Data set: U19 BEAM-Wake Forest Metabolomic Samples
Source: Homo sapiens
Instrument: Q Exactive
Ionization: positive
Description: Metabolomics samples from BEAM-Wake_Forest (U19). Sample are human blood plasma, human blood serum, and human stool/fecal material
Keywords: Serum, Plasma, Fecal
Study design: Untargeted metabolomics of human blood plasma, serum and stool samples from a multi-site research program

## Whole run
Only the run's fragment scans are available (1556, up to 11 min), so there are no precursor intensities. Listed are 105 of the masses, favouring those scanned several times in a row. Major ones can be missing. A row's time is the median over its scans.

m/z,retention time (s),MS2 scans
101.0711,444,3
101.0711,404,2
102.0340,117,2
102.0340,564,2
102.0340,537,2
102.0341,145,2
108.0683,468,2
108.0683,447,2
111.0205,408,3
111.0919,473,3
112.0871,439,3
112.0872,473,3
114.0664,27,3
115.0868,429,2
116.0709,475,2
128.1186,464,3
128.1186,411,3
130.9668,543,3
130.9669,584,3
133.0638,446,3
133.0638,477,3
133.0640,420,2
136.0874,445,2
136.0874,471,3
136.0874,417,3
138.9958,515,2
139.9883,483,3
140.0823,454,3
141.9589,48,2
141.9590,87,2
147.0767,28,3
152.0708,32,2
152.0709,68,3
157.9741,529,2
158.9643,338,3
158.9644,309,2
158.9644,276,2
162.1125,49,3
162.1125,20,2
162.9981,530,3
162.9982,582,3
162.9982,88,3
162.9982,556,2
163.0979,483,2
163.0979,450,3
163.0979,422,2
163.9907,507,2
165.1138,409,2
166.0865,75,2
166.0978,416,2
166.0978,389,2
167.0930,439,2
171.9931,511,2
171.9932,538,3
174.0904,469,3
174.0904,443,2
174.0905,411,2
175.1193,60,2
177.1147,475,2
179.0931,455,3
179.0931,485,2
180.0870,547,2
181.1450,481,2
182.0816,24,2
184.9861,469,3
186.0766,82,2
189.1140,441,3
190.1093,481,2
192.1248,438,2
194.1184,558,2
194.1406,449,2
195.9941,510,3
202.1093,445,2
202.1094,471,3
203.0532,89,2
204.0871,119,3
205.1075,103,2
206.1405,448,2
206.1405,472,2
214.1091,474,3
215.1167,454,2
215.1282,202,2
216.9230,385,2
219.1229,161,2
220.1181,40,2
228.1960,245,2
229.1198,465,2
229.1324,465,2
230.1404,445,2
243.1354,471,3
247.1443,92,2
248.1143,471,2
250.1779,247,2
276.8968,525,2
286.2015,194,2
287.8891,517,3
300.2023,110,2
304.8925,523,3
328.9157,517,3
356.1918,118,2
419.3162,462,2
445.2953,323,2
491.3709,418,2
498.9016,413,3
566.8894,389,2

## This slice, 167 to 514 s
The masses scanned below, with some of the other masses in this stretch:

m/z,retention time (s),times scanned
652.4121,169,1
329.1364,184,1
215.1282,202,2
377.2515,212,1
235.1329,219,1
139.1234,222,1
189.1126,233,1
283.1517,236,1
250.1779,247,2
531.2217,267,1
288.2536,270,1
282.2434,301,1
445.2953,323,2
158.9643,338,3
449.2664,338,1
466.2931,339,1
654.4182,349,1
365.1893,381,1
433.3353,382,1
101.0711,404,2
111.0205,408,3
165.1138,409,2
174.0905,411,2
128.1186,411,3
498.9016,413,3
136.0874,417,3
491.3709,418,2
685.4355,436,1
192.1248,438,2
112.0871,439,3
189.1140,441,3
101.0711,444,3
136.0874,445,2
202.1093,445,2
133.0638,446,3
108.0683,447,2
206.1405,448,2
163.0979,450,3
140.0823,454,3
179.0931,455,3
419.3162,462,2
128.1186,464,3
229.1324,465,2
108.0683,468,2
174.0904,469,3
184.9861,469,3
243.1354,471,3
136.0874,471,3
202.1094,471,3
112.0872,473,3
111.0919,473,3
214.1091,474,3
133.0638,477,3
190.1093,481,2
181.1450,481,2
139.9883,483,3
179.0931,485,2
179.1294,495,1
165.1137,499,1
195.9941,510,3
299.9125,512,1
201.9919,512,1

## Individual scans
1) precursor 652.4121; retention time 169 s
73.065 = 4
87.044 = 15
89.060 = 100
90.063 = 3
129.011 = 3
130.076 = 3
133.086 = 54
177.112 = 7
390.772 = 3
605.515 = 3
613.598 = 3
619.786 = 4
Likely HO-PEG14-OH, OCCOCCOCCOCCOCCOCCOCCOCCOCCOCCOCCOCCOCCOCCO (C28H58O15, [M+NH4]+). (p = 0.85). Likely class: Organooxygen compounds.
Chance of each structure for C28H58O15 [M+NH4]+:
  HO-PEG14-OH, OCCOCCOCCOCCOCCOCCOCCOCCOCCOCCOCCOCCOCCOCCO: 0.85
  none of these: 0.15
Peaks:
  73.065 C4H9O+
  87.044 C4H7O2+
  89.060 C4H9O2+ from *CCOCCO
  133.086 C6H13O3+ from *CCOCCOCCO
  177.112 C8H17O4+ from *CCOCCOCCOCCO

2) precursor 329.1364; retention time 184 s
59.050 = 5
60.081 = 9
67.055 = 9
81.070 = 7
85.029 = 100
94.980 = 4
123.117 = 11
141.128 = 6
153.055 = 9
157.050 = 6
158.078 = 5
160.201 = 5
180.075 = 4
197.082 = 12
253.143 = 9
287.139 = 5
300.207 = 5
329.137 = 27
Best ion formula, uncertain: C14H26KO6+. This ion alone may not settle the call. (p = 0.50).
Peaks:
  59.050 C3H7O+
  67.055 C5H7+
  81.070 C6H9+
  85.029 C4H5O2+
  123.117 C9H15+
  141.128 C9H17O+
  153.055 C8H9O3+
  157.050 C7H9O4+
  253.143 C14H21O4+
  329.137 C14H26KO6+ (precursor)

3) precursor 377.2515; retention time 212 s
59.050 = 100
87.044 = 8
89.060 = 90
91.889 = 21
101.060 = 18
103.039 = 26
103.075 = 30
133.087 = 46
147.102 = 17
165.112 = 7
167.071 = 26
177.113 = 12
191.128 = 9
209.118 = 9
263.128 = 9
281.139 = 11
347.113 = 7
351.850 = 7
By mass alone: 167.071 C9H11O3+, 165.112 C7H17O4+, 147.102 C7H15O3+, 133.087 C6H13O3+, 103.075 C5H11O2+, 103.039 C4H7O3+, 101.060 C5H9O2+, 89.060 C4H9O2+, 87.044 C4H7O2+, 59.050 C3H7O+. Commonly read as 133.087 (polyethylene glycol unit), 89.060 (polyethylene glycol unit), though other structures fit.

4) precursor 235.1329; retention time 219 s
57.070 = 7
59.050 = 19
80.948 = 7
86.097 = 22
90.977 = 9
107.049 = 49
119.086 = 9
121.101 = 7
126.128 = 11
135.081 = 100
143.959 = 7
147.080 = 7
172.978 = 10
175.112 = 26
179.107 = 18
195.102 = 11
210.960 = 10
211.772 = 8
Precursor loses C2H4O2 to 175.112. By mass alone: 135.081 C9H11O+, 126.128 C8H16N+, 121.101 C9H13+, 119.086 C9H11+, 107.049 C7H7O+, 86.097 C5H12N+, 59.050 C3H7O+, 57.070 C4H9+. Commonly read as 86.097 (leucine or isoleucine immonium), though other structures fit.

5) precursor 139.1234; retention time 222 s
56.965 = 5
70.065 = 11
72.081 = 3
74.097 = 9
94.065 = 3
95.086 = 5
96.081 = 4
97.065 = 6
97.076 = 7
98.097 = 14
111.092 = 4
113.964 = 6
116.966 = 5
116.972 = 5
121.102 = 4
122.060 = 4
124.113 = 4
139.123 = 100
Best ion formula, uncertain: C8H15N2+. The call may need more than this one scan. (p = 0.73).
Peaks:
  70.065 C4H8N+ (C4H7N lost)
  72.081 C4H10N+ (C4H5N lost)
  74.097 C4H12N+ (C4H3N lost)
  94.065 C6H8N+ (C2H7N lost)
  95.086 C7H11+ (CH4N2 lost)
  96.081 C6H10N+ (C2H5N lost)
  97.076 C5H9N2+ (C3H6 lost)
  98.097 C6H12N+ (C2H3N lost)
  111.092 C6H11N2+ (C2H4 lost)
  139.123 C8H15N2+ (precursor)

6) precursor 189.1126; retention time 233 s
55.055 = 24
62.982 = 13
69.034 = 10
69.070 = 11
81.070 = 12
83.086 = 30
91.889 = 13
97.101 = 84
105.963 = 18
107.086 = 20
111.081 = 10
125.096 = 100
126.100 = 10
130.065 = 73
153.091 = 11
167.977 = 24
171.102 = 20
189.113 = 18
C9H17O4+; most likely C9H16O4 as [M+H]+. No structure assigned. (p = 0.75). Likely class: Fatty Acyls.
Peaks:
  55.055 C4H7+
  69.034 C4H5O+
  69.070 C5H9+
  81.070 C6H9+
  83.086 C6H11+
  97.101 C7H13+ (C2H4O4 lost)
  107.086 C8H11+
  111.081 C7H11O+ (C2H6O3 lost)
  125.096 C8H13O+ (CH2O2 + H2O lost)
  153.091 C9H13O2+ (2 H2O lost)
  171.102 C9H15O3+ (H2O lost)
  189.113 C9H17O4+ (precursor)

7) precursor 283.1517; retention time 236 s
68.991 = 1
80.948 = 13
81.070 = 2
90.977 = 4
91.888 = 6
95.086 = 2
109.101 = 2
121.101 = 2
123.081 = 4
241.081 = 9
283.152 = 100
Ion formula C13H24NaO5+; adduct and structure open. This ion alone may not settle the call.

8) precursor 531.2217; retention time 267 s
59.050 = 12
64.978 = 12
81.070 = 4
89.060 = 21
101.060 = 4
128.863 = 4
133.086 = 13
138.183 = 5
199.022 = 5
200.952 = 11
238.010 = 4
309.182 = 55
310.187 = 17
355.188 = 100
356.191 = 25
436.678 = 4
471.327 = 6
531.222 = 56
C26H36NaO10+; most likely C26H36O10 as [M+Na]+. No structure assigned. (p = 0.86).
Peaks:
  59.050 C3H7O+
  81.070 C6H9+
  89.060 C4H9O2+
  101.060 C5H9O2+
  133.086 C6H13O3+
  199.022 C6H8NaO6+
  309.182 C19H26NaO2+
  355.188 C20H28NaO4+
  531.222 C26H36NaO10+ (precursor)

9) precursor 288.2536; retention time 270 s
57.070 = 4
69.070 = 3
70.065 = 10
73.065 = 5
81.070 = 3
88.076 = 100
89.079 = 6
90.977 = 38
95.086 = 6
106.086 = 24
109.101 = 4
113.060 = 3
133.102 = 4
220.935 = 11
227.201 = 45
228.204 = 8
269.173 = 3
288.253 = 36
C16H34NO3+; most likely C16H33NO3 as [M+H]+. No structure assigned. (p = 0.72).
Peaks:
  70.065 C4H8N+
  73.065 C4H9O+
  88.076 C4H10NO+
  95.086 C7H11+
  106.086 C4H12NO2+
  227.201 C14H27O2+ (C2H7NO lost)
  288.253 C16H34NO3+ (precursor)

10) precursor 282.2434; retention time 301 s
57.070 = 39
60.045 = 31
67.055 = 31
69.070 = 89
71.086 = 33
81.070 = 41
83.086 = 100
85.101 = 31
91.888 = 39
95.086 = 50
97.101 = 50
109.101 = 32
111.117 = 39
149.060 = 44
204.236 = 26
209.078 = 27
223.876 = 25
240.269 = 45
Best ion formula, uncertain: C17H32NO2+. (p = 0.88).
Peaks:
  57.070 C4H9+
  60.045 C2H6NO+
  67.055 C5H7+
  69.070 C5H9+
  71.086 C5H11+
  81.070 C6H9+
  83.086 C6H11+
  85.101 C6H13+
  95.086 C7H11+
  97.101 C7H13+
  109.101 C8H13+
  111.117 C8H15+

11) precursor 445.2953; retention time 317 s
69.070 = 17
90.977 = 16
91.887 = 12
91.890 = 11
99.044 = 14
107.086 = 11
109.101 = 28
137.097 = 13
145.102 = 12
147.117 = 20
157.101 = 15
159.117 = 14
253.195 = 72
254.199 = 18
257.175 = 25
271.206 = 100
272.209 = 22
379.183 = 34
C27H41O5+; most likely C27H40O5 as [M+H]+. No structure assigned. (p = 0.71). Likely class: Steroids and steroid derivatives.
Peaks:
  69.070 C5H9+
  99.044 C5H7O2+
  107.086 C8H11+
  109.101 C8H13+
  137.097 C9H13O+
  145.102 C11H13+
  147.117 C11H15+
  157.101 C12H13+
  159.117 C12H15+
  253.195 C19H25+
  257.175 C14H25O4+
  271.206 C19H27O+

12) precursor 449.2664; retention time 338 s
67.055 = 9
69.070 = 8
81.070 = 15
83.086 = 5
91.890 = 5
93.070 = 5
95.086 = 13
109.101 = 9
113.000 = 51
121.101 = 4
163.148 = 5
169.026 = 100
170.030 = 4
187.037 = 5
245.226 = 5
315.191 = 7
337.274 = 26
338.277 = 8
[M+H]+ of C22H41O7P; a weak lead is CCCCCC=CCC=CCCCCCCCC(=O)OCC(O)COP(=O)(O)OC or something close to it. (p = 0.51).
Peaks:
  67.055 C5H7+
  69.070 C5H9+
  81.070 C6H9+
  83.086 C6H11+
  93.070 C7H9+
  95.086 C7H11+
  109.101 C8H13+
  113.000 CH6O4P+
  121.101 C9H13+
  163.148 C12H19+
  169.026 C4H10O5P+
  187.037 C4H12O6P+
  245.226 C18H29+
  337.274 C21H37O3+

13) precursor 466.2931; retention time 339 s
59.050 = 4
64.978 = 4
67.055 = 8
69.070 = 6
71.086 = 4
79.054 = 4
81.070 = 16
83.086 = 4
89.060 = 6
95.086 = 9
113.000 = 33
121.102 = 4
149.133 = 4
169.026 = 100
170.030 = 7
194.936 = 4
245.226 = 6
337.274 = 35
Elutes with scan 12, and together they fit one molecule, C22H41O7P, as [M+H]+ there and [M+NH4]+ here. [M+NH4]+ of C22H41O7P; a weak lead is CCCCCC=CCC=CCCCCCCCC(=O)OCC(O)COP(=O)(O)OC or something close to it. (p = 0.57). Likely class: Glycerophospholipids.
Peaks:
  67.055 C5H7+
  69.070 C5H9+
  71.086 C5H11+
  81.070 C6H9+
  89.060 C4H9O2+
  95.086 C7H11+
  113.000 CH6O4P+
  121.102 C9H13+
  149.133 C11H17+
  169.026 C4H10O5P+
  245.226 C18H29+
  337.274 C21H37O3+

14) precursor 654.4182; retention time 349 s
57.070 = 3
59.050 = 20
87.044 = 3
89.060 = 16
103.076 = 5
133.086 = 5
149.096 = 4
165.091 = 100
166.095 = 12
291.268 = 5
By mass alone: 133.086 C6H13O3+, 89.060 C4H9O2+, 59.050 C3H7O+. Commonly read as 89.060 (polyethylene glycol unit), though other structures fit.

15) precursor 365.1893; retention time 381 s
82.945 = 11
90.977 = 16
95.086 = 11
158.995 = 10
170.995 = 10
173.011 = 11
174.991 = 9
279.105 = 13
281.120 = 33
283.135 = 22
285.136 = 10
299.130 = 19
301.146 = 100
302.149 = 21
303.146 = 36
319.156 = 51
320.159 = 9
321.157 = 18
By mass alone: 95.086 C7H11+.

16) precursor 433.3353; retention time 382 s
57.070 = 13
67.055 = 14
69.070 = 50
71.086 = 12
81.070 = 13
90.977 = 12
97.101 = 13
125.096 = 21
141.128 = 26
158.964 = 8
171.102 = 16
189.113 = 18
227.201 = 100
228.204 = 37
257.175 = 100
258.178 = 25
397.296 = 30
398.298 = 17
C23H46NO6+; most likely C23H42O6 as [M+NH4]+. No structure assigned. What was isolated is the M+1 isotope of that ion. (p = 0.80)

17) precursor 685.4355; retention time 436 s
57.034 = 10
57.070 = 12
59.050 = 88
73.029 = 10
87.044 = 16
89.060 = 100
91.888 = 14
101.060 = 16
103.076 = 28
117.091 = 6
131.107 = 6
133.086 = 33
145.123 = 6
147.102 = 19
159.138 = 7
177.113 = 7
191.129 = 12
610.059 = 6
Best ion formula, uncertain: C42H63NaO4P+. This ion alone may not settle the call.

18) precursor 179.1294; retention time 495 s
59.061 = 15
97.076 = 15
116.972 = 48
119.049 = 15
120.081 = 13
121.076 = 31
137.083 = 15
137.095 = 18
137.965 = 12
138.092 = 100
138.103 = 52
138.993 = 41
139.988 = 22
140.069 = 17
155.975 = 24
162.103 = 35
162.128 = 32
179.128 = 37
Best ion formula, uncertain: C9H15N4+.

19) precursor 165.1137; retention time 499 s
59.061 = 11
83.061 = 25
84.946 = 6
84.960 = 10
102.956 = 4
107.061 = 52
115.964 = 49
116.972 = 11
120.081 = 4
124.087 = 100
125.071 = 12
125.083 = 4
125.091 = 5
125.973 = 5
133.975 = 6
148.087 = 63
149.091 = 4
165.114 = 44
Best ion formula, uncertain: C8H13N4+. (p = 0.88).
Peaks:
  59.061 C2H7N2+
  83.061 C4H7N2+ (C4H6N2 lost)
  107.061 C6H7N2+ (C2H6N2 lost)
  124.087 C6H10N3+ (C2H3N lost)
  148.087 C8H10N3+ (NH3 lost)
  165.114 C8H13N4+ (precursor)

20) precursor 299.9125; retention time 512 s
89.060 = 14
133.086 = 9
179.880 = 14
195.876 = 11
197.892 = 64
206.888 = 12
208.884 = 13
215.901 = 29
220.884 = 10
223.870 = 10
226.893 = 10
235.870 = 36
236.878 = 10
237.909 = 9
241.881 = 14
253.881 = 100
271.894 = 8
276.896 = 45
Likely inorganic or metal-containing ion. (p = 0.80)

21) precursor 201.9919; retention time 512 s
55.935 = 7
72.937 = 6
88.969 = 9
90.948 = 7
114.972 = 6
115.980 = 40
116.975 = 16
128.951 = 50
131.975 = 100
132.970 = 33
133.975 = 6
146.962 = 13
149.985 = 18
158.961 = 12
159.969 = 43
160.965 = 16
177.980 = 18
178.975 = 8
Likely inorganic or metal-containing ion. (p = 0.80)

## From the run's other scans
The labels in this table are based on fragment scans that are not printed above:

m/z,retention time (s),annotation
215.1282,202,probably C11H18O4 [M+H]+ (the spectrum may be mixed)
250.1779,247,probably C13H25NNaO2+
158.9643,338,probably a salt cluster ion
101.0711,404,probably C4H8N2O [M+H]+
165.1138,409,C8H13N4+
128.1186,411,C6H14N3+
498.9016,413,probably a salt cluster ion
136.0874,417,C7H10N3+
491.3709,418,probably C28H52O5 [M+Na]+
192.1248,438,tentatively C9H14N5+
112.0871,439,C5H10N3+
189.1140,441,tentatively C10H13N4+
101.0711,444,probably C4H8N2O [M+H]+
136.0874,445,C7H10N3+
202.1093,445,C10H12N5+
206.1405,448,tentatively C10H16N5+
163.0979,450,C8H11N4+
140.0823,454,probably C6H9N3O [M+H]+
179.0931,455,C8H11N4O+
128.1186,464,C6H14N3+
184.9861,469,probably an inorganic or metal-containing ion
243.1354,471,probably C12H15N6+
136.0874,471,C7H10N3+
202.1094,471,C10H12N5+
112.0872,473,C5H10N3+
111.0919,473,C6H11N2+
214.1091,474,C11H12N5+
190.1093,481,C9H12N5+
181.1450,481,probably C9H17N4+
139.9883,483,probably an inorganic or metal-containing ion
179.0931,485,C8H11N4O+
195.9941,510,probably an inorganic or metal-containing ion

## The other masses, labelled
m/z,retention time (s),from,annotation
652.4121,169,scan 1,"likely HO-PEG14-OH, C28H58O15 [M+NH4]+, usually a lab contaminant"
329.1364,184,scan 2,tentatively C14H26KO6+
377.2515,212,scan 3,unlabelled
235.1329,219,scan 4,unlabelled
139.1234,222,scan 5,tentatively C8H15N2+
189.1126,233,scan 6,probably C9H16O4 [M+H]+
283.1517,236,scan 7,probably C13H24NaO5+
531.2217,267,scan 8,probably C26H36O10 [M+Na]+
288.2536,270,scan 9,probably C16H33NO3 [M+H]+
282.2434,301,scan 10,tentatively C17H32NO2+
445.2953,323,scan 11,probably C27H40O5 [M+H]+
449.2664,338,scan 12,"tentatively CCCCCC=CCC=CCCCCCCCC(=O)OCC(O)COP(=O)(O)OC or an isomer, C22H41O7P [M+H]+"
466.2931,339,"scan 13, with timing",probably [M+NH4]+ of the molecule that gives 449.2664 (tentatively CCCCCC=CCC=CCCCCCCCC(=O)OCC(O)COP(=O)(O)OC or an isomer)
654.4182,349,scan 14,unlabelled
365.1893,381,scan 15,unlabelled
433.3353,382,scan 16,perhaps an isotope peak of C23H46NO6+
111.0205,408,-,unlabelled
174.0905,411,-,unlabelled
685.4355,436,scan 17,tentatively C42H63NaO4P+
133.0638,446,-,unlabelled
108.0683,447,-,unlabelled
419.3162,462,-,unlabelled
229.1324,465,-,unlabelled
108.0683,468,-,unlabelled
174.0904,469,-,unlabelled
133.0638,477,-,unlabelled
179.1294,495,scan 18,tentatively C9H15N4+
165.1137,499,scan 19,tentatively C8H13N4+
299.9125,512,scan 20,probably an inorganic or metal-containing ion
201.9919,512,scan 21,probably an inorganic or metal-containing ion

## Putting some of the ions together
- At 338 s, 2 masses probably come from one molecule, tentatively CCCCCC=CCC=CCCCCCCCC(=O)OCC(O)COP(=O)(O)OC or an isomer (C22H41O7P): 449.2664 [M+H]+ and 466.2931 [M+NH4]+.